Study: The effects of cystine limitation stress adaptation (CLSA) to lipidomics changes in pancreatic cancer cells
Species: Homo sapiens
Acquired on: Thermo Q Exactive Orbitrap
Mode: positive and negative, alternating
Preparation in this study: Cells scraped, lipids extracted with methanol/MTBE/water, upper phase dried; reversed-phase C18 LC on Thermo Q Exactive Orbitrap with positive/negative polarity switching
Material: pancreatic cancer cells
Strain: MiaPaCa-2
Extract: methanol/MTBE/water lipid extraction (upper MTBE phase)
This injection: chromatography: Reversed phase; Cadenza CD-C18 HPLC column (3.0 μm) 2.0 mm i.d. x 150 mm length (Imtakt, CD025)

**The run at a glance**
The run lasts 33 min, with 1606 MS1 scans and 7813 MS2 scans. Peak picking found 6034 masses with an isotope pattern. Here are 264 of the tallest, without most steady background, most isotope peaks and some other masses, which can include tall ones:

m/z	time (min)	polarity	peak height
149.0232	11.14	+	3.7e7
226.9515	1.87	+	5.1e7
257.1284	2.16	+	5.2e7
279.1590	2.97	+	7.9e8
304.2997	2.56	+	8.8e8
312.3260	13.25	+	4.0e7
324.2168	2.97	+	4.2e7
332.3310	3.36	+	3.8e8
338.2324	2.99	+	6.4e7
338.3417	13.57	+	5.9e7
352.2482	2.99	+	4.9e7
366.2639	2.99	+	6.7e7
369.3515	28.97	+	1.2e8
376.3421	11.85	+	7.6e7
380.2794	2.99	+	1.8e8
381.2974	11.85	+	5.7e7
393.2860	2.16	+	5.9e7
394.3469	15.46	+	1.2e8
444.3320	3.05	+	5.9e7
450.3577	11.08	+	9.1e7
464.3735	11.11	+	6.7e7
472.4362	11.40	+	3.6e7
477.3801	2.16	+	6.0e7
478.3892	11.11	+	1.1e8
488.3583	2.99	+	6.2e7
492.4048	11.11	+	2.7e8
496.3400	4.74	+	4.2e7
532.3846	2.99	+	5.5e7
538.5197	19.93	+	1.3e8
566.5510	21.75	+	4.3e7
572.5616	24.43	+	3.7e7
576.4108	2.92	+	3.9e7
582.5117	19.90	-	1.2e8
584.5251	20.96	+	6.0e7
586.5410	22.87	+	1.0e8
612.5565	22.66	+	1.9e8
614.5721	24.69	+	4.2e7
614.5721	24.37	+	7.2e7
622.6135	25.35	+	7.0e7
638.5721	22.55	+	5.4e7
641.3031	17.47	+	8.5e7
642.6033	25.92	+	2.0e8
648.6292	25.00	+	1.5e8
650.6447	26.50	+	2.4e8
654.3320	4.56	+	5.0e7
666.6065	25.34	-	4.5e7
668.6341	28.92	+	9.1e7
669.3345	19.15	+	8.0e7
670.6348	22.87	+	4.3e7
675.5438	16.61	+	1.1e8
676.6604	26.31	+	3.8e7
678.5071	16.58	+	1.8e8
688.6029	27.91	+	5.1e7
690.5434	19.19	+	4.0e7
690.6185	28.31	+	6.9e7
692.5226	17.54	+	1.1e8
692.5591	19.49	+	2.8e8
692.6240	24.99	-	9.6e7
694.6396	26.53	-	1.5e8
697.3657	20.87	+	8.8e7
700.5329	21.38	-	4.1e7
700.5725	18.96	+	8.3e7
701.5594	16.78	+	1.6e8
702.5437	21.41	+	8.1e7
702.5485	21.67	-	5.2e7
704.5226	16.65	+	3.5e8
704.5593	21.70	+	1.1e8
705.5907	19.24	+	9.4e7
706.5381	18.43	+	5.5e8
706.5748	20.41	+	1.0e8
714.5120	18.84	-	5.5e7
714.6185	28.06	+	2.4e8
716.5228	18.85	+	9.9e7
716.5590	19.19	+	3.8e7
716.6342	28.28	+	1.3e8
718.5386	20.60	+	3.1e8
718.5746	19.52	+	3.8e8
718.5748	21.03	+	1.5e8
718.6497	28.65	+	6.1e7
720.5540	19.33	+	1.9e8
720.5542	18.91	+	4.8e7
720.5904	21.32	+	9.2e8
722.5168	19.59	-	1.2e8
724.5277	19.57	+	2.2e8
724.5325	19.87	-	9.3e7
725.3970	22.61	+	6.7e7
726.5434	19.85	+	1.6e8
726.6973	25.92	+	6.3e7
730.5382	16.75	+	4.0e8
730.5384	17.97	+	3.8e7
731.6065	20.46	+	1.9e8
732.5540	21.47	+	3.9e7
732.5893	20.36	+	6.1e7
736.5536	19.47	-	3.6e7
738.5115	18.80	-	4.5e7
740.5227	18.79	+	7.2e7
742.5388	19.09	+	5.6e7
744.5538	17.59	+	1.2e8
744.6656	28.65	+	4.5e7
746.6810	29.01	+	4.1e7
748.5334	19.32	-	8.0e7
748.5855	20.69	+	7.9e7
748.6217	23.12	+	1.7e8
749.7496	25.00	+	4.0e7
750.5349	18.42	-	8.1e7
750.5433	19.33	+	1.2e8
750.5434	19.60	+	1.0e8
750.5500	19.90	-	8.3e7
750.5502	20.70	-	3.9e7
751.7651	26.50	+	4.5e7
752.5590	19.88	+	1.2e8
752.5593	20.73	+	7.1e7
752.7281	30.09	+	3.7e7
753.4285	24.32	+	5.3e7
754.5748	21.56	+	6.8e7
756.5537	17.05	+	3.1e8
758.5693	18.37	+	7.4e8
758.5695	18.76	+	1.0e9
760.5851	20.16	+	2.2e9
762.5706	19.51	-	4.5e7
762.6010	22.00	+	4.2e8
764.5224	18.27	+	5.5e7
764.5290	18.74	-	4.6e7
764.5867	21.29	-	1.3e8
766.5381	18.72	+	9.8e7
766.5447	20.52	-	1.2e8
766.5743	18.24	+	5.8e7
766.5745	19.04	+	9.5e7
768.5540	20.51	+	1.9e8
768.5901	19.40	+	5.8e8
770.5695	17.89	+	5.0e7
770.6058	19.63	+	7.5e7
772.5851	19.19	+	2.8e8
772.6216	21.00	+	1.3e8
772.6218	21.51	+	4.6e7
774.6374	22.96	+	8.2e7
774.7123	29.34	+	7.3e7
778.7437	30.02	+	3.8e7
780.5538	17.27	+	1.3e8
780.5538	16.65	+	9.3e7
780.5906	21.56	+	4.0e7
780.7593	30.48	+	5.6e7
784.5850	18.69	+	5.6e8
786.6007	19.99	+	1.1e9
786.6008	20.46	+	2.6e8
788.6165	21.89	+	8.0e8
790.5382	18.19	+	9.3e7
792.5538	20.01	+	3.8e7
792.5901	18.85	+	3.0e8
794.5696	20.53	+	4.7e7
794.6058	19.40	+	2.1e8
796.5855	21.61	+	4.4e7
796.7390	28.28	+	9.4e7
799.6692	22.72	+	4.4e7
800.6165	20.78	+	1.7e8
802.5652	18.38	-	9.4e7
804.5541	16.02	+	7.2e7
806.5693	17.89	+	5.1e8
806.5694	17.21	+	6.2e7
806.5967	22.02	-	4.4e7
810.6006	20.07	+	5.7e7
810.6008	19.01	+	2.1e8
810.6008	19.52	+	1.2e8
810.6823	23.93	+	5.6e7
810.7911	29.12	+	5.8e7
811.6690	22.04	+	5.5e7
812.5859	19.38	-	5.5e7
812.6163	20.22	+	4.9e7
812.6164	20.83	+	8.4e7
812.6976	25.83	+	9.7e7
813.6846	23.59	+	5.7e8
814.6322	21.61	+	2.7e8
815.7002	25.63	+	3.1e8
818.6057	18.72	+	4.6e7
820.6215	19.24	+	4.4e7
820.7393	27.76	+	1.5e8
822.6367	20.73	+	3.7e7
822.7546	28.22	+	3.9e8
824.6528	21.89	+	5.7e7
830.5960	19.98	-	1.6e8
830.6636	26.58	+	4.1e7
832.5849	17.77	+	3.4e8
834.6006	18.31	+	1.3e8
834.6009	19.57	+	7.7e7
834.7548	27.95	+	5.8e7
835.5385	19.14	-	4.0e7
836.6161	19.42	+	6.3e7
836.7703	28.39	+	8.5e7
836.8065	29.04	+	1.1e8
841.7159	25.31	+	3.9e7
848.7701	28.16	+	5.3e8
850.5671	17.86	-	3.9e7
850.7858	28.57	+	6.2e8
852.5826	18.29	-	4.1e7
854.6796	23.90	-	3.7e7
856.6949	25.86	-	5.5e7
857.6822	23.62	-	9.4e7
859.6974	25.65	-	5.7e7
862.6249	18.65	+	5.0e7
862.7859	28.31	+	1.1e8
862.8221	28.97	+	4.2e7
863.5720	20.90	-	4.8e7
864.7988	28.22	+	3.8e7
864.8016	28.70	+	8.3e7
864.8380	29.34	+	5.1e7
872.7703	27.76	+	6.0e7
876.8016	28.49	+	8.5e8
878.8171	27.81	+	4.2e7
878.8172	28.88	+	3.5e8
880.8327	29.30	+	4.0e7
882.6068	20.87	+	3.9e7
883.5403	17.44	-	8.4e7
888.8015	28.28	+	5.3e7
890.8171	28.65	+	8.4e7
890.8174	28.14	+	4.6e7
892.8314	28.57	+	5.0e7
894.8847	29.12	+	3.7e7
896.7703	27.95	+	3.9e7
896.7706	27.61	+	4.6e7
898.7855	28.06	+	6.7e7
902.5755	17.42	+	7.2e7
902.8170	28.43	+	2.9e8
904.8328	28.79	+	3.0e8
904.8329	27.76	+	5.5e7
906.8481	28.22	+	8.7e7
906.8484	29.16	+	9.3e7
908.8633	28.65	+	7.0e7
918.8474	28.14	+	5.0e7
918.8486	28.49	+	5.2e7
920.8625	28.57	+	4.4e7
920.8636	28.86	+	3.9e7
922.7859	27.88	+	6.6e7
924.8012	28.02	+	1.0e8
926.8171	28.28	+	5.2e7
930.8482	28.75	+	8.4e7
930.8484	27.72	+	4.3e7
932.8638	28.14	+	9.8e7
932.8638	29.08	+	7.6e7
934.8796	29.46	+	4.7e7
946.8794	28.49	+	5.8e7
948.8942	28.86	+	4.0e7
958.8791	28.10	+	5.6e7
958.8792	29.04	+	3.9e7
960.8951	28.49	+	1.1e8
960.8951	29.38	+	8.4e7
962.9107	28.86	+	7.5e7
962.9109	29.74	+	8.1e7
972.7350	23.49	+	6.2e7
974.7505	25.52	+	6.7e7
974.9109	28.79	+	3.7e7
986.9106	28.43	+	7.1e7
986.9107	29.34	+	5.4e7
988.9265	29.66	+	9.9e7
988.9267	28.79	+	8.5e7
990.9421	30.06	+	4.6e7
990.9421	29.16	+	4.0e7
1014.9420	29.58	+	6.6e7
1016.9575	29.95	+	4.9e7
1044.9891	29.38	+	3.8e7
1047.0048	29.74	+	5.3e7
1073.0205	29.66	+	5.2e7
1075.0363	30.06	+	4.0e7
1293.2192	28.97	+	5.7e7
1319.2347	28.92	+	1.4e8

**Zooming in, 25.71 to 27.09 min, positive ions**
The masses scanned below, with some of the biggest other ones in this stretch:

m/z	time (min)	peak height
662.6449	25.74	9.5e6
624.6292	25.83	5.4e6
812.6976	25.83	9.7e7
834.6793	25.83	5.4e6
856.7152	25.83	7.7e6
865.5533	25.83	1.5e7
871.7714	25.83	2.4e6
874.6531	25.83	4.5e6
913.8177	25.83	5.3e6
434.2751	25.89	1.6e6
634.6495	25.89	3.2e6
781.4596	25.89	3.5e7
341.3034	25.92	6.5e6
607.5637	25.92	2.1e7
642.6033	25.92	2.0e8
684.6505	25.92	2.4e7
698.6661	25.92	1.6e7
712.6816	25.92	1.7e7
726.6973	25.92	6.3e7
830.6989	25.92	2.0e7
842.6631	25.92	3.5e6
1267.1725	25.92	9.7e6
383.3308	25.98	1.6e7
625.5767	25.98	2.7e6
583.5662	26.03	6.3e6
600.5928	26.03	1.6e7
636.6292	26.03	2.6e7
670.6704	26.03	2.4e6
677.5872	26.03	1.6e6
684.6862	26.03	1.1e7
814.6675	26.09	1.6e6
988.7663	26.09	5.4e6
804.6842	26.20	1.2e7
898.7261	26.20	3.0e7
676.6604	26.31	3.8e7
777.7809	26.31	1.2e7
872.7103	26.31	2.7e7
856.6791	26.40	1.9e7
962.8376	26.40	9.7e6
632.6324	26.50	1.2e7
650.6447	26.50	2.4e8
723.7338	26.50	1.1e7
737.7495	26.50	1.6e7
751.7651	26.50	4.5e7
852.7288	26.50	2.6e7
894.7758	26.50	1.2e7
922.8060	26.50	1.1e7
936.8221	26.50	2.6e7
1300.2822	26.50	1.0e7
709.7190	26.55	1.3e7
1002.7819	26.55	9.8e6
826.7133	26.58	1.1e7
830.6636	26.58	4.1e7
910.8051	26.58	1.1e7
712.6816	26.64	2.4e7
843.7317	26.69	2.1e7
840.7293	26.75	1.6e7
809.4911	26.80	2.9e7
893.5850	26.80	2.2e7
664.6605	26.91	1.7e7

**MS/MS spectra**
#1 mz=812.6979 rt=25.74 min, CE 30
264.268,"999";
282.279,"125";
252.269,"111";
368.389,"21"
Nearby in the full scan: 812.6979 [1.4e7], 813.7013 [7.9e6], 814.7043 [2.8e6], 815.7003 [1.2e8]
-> Fragments are those of a hexosylceramide. Mass fits HexCer 18:1;O2/24:0, C48H93NO8, as [M+H]+.
Annotated peaks:
  282.279 = C18H36NO+
  264.268 = C18H34N+
  252.269 = C17H34N+

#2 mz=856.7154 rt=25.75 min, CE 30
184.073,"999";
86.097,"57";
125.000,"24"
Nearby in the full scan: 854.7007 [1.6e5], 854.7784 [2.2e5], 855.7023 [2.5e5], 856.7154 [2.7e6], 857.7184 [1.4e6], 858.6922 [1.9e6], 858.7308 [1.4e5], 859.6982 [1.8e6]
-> Lipid: PC O-42:2 (C50H98NO7P, [M+H]+). Only the total of carbons and double bonds is known.
Annotated peaks:
  184.073 = C5H15NO4P+
  86.097 = C5H12N+

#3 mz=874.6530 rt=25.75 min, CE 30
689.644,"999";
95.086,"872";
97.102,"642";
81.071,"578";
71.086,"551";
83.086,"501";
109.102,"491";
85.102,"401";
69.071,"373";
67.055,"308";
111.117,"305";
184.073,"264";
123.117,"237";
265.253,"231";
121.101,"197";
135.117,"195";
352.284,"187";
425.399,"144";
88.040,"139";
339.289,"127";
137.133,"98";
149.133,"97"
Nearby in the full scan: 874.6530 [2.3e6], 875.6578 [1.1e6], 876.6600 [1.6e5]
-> Level 3: PS 42:1 | C48H92NO10P | [M+H]+. Only the total of carbons and double bonds is known.
Annotated peaks:
  689.644 = C45H85O4+
  425.399 = C27H53O3+
  352.284 = C21H38NO3+
  339.289 = C21H39O3+
  265.253 = C18H33O+
  149.133 = C11H17+
  137.133 = C10H17+
  135.117 = C10H15+
  123.117 = C9H15+
  121.101 = C9H13+
  111.117 = C8H15+
  109.102 = C8H13+
  97.102 = C7H13+
  95.086 = C7H11+
  88.040 = C3H6NO2+
  85.102 = C6H13+
  83.086 = C6H11+
  81.071 = C6H9+
  71.086 = C5H11+
  69.071 = C5H9+
  67.055 = C5H7+

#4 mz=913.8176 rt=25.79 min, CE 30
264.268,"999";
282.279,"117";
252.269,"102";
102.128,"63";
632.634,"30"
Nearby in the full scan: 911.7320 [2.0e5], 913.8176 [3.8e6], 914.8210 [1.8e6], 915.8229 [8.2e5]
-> Lipid HexCer 48:1;O2 (C54H105NO8, [M+NH4]+); chains and positions are not fixed.
Annotated peaks:
  282.279 = C18H36NO+
  264.268 = C18H34N+
  252.269 = C17H34N+
  102.128 = C6H16N+

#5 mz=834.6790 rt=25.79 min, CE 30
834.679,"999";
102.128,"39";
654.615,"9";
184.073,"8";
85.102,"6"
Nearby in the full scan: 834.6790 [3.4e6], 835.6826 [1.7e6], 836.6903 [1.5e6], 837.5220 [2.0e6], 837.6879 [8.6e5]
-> Appears at about the same time as scan 1, and the two masses fit one molecule, C48H93NO8, as [M+H]+ there and [M+Na]+ here. Lipid HexCer 42:1;O2 (C48H93NO8, [M+Na]+); chains and positions are not fixed. Another ion of the same compound would help confirm this.
Annotated peaks:
  834.679 = precursor
  654.615 = C42H81NNaO2+
  102.128 = C6H16N+
  85.102 = C6H13+

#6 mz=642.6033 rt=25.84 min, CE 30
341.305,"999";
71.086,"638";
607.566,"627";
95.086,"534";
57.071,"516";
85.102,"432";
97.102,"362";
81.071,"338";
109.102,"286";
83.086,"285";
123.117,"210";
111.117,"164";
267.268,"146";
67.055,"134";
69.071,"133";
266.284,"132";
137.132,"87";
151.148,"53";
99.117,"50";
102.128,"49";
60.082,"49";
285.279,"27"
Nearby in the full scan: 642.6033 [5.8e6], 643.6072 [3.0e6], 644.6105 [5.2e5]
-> Level 3: DG 18:0_18:0 | C39H76O5 | [M+NH4]+.
Annotated peaks:
  607.566 = C39H75O4+ loss of H2O + NH3
  341.305 = C21H41O3+
  267.268 = C18H35O+
  266.284 = C18H36N+
  151.148 = C11H19+
  137.132 = C10H17+
  123.117 = C9H15+
  111.117 = C8H15+
  109.102 = C8H13+
  102.128 = C6H16N+
  99.117 = C7H15+
  97.102 = C7H13+
  95.086 = C7H11+
  85.102 = C6H13+
  83.086 = C6H11+
  81.071 = C6H9+
  71.086 = C5H11+
  69.071 = C5H9+
  67.055 = C5H7+
  57.071 = C4H9+

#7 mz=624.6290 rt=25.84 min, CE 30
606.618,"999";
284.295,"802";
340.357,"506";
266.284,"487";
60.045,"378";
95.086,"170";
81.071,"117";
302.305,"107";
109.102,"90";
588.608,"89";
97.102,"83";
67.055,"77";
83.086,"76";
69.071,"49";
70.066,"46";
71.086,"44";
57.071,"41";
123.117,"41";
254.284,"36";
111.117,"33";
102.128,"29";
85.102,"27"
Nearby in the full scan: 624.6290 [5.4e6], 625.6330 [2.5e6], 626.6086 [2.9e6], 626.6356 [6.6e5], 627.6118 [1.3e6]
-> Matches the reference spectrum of Cer 40:0;O2: C40H81NO3, ion [M+H]+. Belongs to ceramide.
Annotated peaks:
  606.618 = C40H80NO2+ loss of H2O
  588.608 = C40H78NO+ loss of 2 H2O
  340.357 = C22H46NO+
  302.305 = C18H40NO2+
  284.295 = C18H38NO+
  266.284 = C18H36N+
  254.284 = C17H36N+
  123.117 = C9H15+
  111.117 = C8H15+
  109.102 = C8H13+
  97.102 = C7H13+
  95.086 = C7H11+

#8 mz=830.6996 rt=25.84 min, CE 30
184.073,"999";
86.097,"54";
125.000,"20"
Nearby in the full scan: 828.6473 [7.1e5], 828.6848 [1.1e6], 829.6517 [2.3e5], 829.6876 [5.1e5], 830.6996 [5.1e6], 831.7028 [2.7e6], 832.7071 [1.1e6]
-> Lipid: PC O-40:1 (C48H96NO7P, [M+H]+).
Annotated peaks:
  184.073 = C5H15NO4P+
  86.097 = C5H12N+

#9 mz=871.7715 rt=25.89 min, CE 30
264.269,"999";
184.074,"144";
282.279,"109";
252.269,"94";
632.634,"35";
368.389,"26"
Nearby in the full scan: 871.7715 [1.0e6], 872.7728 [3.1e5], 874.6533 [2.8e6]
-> C51H103N2O8+; most likely C51H99NO8 as [M+NH4]+. No structure assigned. Likely class: Sphingolipids.
Annotated peaks:
  282.279 = C18H36NO+
  264.269 = C18H34N+
  252.269 = C17H34N+

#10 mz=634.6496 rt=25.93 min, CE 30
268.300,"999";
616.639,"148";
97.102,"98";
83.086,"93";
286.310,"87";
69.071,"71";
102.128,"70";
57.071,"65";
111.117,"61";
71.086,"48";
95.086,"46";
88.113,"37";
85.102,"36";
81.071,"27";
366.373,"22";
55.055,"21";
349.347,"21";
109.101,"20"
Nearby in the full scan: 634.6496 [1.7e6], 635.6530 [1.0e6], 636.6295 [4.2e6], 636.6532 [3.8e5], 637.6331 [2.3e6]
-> Ion formula C42H84NO2+; adduct and structure open.
Annotated peaks:
  616.639 = C42H82NO+ loss of H2O
  286.310 = C18H40NO+
  268.300 = C18H38N+
  111.117 = C8H15+
  102.128 = C6H16N+
  97.102 = C7H13+
  95.086 = C7H11+
  83.086 = C6H11+
  71.086 = C5H11+
  69.071 = C5H9+
  57.071 = C4H9+

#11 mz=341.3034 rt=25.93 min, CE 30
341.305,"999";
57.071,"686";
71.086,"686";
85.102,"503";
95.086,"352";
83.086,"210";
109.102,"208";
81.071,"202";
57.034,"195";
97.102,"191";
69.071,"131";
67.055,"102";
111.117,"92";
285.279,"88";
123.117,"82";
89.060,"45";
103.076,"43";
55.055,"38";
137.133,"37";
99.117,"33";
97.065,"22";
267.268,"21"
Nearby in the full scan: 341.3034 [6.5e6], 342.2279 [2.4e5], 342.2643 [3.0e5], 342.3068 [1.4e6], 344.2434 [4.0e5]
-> Ion formula C21H41O3+; adduct and structure open. Likely class: Glycerolipids.
Annotated peaks:
  341.305 = precursor
  285.279 = C18H37O2+ loss of C3H4O
  137.133 = C10H17+
  123.117 = C9H15+
  111.117 = C8H15+
  109.102 = C8H13+
  103.076 = C5H11O2+
  99.117 = C7H15+
  97.102 = C7H13+
  95.086 = C7H11+
  85.102 = C6H13+
  83.086 = C6H11+
  81.071 = C6H9+
  71.086 = C5H11+
  69.071 = C5H9+
  67.055 = C5H7+
  57.071 = C4H9+
  57.034 = C3H5O+
  55.055 = C4H7+

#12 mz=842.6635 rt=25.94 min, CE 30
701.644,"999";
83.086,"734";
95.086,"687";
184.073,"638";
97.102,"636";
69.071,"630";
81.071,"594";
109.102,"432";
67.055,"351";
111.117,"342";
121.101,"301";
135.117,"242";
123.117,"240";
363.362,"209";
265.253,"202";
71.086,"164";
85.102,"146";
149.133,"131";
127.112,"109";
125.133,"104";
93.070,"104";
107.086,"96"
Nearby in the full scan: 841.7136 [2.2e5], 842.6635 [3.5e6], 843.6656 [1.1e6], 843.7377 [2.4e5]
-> Best ion formula, uncertain: C48H93NO8P+. Likely class: Glycerophospholipids.
Annotated peaks:
  701.644 = C46H85O4+
  363.362 = C25H47O+
  265.253 = C18H33O+
  184.073 = C5H15NO4P+
  149.133 = C11H17+
  135.117 = C10H15+
  127.112 = C8H15O+
  125.133 = C9H17+
  123.117 = C9H15+
  121.101 = C9H13+
  111.117 = C8H15+
  109.102 = C8H13+
  107.086 = C8H11+
  97.102 = C7H13+
  95.086 = C7H11+
  93.070 = C7H9+
  85.102 = C6H13+
  83.086 = C6H11+
  81.071 = C6H9+
  71.086 = C5H11+
  69.071 = C5H9+
  67.055 = C5H7+

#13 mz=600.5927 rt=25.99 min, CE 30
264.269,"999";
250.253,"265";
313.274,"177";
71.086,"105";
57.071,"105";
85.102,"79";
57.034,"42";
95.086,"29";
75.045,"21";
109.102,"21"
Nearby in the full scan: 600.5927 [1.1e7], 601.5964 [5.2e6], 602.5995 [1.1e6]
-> Ion formula C37H78NO4+; adduct and structure open. Likely class: Glycerolipids.
Annotated peaks:
  313.274 = C19H37O3+
  264.269 = C18H34N+
  250.253 = C17H32N+
  85.102 = C6H13+
  71.086 = C5H11+
  57.071 = C4H9+
  57.034 = C3H5O+

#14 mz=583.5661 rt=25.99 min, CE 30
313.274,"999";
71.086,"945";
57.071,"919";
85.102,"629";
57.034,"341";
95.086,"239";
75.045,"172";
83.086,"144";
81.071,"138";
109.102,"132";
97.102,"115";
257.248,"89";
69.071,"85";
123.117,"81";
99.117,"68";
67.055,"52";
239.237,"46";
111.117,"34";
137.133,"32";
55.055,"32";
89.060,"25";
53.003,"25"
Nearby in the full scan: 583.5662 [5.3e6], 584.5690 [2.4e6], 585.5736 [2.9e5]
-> Ion formula C37H75O4+; adduct and structure open. Likely class: Glycerolipids.
Annotated peaks:
  313.274 = C19H37O3+
  257.248 = C16H33O2+
  239.237 = C16H31O+
  123.117 = C9H15+
  109.102 = C8H13+
  99.117 = C7H15+
  97.102 = C7H13+
  95.086 = C7H11+
  85.102 = C6H13+
  83.086 = C6H11+
  81.071 = C6H9+
  75.045 = C3H7O2+
  71.086 = C5H11+
  69.071 = C5H9+
  67.055 = C5H7+
  57.071 = C4H9+
  57.034 = C3H5O+

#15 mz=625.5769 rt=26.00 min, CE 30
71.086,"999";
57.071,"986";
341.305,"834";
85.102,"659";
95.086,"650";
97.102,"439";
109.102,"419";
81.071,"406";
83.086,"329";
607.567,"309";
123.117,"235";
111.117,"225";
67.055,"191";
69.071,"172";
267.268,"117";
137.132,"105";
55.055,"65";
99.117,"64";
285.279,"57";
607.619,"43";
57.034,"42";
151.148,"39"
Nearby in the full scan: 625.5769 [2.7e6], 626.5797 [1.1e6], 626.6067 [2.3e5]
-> Appears at about the same time as scan 6, and together they fit one molecule, C39H76O5, as [M+NH4]+ there and [M+H]+ here. Lipid DG 18:0_18:0 (C39H76O5, [M+H]+), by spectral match. (diacylglycerol).
Annotated peaks:
  607.567 = C39H75O4+ loss of H2O
  341.305 = C21H41O3+
  285.279 = C18H37O2+
  267.268 = C18H35O+
  151.148 = C11H19+
  137.132 = C10H17+
  123.117 = C9H15+
  111.117 = C8H15+
  109.102 = C8H13+
  99.117 = C7H15+
  97.102 = C7H13+
  95.086 = C7H11+
  85.102 = C6H13+
  83.086 = C6H11+
  81.071 = C6H9+
  71.086 = C5H11+
  69.071 = C5H9+
  67.055 = C5H7+
  57.071 = C4H9+
  55.055 = C4H7+

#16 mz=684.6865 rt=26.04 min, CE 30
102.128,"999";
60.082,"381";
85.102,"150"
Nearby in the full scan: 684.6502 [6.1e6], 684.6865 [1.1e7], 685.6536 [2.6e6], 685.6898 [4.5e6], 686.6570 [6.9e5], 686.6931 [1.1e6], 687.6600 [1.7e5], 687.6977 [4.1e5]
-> Fragments with one fitting formula: 102.128 C6H16N+, 85.102 C6H13+. Formula: undetermined. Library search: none.

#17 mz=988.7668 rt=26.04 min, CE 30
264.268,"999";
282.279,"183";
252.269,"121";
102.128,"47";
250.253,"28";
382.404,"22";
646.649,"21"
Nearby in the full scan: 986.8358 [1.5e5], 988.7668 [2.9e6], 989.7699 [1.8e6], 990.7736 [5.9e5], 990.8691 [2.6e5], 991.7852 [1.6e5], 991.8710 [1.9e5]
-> C55H106NO13+; most likely C55H105NO13 as [M+H]+. No structure assigned. Likely class: Sphingolipids.
Annotated peaks:
  282.279 = C18H36NO+
  264.268 = C18H34N+
  252.269 = C17H34N+
  102.128 = C6H16N+

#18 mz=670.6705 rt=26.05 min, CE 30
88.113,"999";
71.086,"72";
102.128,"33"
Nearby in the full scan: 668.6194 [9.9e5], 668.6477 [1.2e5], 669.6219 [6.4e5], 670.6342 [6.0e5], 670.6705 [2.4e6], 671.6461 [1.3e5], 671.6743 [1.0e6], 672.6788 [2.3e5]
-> Fragments with one fitting formula: 88.113 C5H14N+, 71.086 C5H11+. Candidate ion formulas, none certain: C42H88NO4+, score 0.82. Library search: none.

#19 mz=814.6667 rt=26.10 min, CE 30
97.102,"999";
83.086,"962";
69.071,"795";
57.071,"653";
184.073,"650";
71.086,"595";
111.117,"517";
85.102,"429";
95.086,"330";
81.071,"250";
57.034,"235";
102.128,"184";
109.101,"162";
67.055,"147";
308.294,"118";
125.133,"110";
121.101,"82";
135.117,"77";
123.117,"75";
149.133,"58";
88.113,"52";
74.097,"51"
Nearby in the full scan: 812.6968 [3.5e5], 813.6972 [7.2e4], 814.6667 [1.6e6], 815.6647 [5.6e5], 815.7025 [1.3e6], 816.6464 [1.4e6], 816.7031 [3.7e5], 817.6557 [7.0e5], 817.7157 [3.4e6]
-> Best ion formula, uncertain: C47H93NO7P+.
Annotated peaks:
  308.294 = C20H38NO+
  184.073 = C5H15NO4P+
  149.133 = C11H17+
  135.117 = C10H15+
  125.133 = C9H17+
  123.117 = C9H15+
  121.101 = C9H13+
  111.117 = C8H15+
  109.101 = C8H13+
  102.128 = C6H16N+
  97.102 = C7H13+
  95.086 = C7H11+
  88.113 = C5H14N+
  85.102 = C6H13+
  83.086 = C6H11+
  81.071 = C6H9+
  74.097 = C4H12N+
  71.086 = C5H11+
  69.071 = C5H9+
  67.055 = C5H7+
  57.071 = C4H9+
  57.034 = C3H5O+

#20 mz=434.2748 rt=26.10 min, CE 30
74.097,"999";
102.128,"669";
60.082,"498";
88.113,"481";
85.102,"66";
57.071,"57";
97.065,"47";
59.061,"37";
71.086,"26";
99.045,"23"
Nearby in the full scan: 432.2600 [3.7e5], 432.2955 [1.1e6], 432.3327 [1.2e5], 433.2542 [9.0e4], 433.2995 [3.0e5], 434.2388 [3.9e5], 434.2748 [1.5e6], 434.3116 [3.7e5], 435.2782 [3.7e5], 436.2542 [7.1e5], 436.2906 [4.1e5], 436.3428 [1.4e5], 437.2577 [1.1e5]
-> Fragments with one fitting formula: 102.128 C6H16N+, 88.113 C5H14N+, 85.102 C6H13+, 74.097 C4H12N+. Formula: undetermined. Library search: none.

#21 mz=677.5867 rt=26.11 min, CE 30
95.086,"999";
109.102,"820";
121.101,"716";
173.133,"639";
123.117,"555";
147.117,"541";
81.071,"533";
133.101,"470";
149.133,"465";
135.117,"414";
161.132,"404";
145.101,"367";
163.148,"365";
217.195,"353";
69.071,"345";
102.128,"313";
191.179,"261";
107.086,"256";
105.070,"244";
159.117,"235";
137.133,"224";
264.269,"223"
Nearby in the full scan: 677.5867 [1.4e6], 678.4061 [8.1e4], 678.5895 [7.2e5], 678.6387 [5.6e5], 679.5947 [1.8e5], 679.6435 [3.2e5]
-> Fragments with one fitting formula: 173.133 C13H17+, 163.148 C12H19+, 161.132 C12H17+, 159.117 C12H15+, 149.133 C11H17+, 147.117 C11H15+, 145.101 C11H13+, 137.133 C10H17+, 135.117 C10H15+, 133.101 C10H13+, 123.117 C9H15+, 121.101 C9H13+, 109.102 C8H13+, 107.086 C8H11+, 105.070 C8H9+, 102.128 C6H16N+, 95.086 C7H11+, 81.071 C6H9+, 69.071 C5H9+. Formula: undetermined. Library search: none.

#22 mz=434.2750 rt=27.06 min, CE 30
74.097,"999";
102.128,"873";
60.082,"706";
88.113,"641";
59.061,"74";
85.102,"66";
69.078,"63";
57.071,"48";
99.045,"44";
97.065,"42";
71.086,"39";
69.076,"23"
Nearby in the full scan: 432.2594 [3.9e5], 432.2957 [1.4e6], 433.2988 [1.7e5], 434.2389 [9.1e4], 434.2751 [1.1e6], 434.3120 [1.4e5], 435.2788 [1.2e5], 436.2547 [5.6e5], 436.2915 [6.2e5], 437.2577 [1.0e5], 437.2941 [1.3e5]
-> Fragments with one fitting formula: 102.128 C6H16N+, 88.113 C5H14N+, 85.102 C6H13+, 74.097 C4H12N+. Formula: undetermined. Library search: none.

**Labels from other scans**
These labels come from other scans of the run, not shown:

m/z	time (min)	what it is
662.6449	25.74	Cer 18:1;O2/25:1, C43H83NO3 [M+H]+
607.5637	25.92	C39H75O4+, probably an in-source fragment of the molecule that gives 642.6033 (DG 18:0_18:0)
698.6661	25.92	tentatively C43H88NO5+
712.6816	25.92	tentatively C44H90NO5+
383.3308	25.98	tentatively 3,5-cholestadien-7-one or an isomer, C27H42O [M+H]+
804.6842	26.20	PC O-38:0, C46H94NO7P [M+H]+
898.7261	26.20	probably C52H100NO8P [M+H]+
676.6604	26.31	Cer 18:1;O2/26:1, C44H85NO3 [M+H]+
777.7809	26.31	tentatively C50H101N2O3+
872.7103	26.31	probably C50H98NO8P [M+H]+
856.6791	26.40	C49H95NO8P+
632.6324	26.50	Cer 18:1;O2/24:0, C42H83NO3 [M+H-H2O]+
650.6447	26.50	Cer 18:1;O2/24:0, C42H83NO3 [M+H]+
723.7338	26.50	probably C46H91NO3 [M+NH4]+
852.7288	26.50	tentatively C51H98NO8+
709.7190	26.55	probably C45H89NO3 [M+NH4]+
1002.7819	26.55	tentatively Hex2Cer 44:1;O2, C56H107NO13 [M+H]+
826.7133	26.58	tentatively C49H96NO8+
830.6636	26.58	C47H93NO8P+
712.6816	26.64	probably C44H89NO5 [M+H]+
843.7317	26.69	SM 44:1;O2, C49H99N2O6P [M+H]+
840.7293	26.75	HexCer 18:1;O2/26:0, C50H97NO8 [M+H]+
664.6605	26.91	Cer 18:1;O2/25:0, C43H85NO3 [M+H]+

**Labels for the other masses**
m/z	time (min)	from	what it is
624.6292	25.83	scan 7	putatively Cer 40:0;O2, C40H81NO3 [M+H]+
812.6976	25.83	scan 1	HexCer 18:1;O2/24:0, C48H93NO8 [M+H]+
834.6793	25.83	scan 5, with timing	probably [M+Na]+ of the molecule that gives 812.6976 (HexCer 18:1;O2/24:0)
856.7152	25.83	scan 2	PC O-42:2, C50H98NO7P [M+H]+
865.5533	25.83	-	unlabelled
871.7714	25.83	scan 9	probably C51H99NO8 [M+NH4]+
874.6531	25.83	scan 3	PS 42:1, C48H92NO10P [M+H]+
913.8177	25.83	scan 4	HexCer 48:1;O2, C54H105NO8 [M+NH4]+
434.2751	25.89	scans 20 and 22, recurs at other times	unlabelled (perhaps background, or a peak's tail)
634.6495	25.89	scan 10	C42H84NO2+
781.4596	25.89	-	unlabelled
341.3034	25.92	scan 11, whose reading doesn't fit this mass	unlabelled
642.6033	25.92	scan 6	DG 18:0_18:0, C39H76O5 [M+NH4]+
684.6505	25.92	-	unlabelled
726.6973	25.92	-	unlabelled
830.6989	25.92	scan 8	PC O-40:1, C48H96NO7P [M+H]+
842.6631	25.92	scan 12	tentatively C48H93NO8P+
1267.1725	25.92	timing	probably [2M+NH4]+ of the molecule that gives 642.6033 (DG 18:0_18:0)
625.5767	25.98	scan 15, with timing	probably [M+H]+ of the molecule that gives 642.6033 (DG 18:0_18:0)
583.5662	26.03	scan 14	C37H75O4+
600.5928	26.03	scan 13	C37H78NO4+
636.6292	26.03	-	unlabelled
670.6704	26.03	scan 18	unlabelled
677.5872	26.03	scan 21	unlabelled
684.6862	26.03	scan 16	unlabelled
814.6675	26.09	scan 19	tentatively C47H93NO7P+
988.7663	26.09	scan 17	probably C55H105NO13 [M+H]+
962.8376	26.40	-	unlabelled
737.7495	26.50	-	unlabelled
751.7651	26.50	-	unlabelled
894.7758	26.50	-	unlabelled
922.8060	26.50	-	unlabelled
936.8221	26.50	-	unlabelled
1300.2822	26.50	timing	probably [2M+H]+ of the molecule that gives 650.6447 (Cer 18:1;O2/24:0)
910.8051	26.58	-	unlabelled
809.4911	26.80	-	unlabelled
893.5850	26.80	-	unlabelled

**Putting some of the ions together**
- At 25.83 min, 2 masses probably come from one molecule, HexCer 18:1;O2/24:0 (C48H93NO8): 812.6976 [M+H]+ and 834.6793 [M+Na]+.
- At 25.92 min, 4 masses probably come from one molecule, DG 18:0_18:0 (C39H76O5): 642.6033 [M+NH4]+, 625.5767 [M+H]+, 1267.1725 [2M+NH4]+ and 607.5637 fragment.
- At 26.50 min, 2 masses probably come from one molecule, Cer 18:1;O2/24:0 (C42H83NO3): 650.6447 [M+H]+ and 1300.2822 [2M+H]+.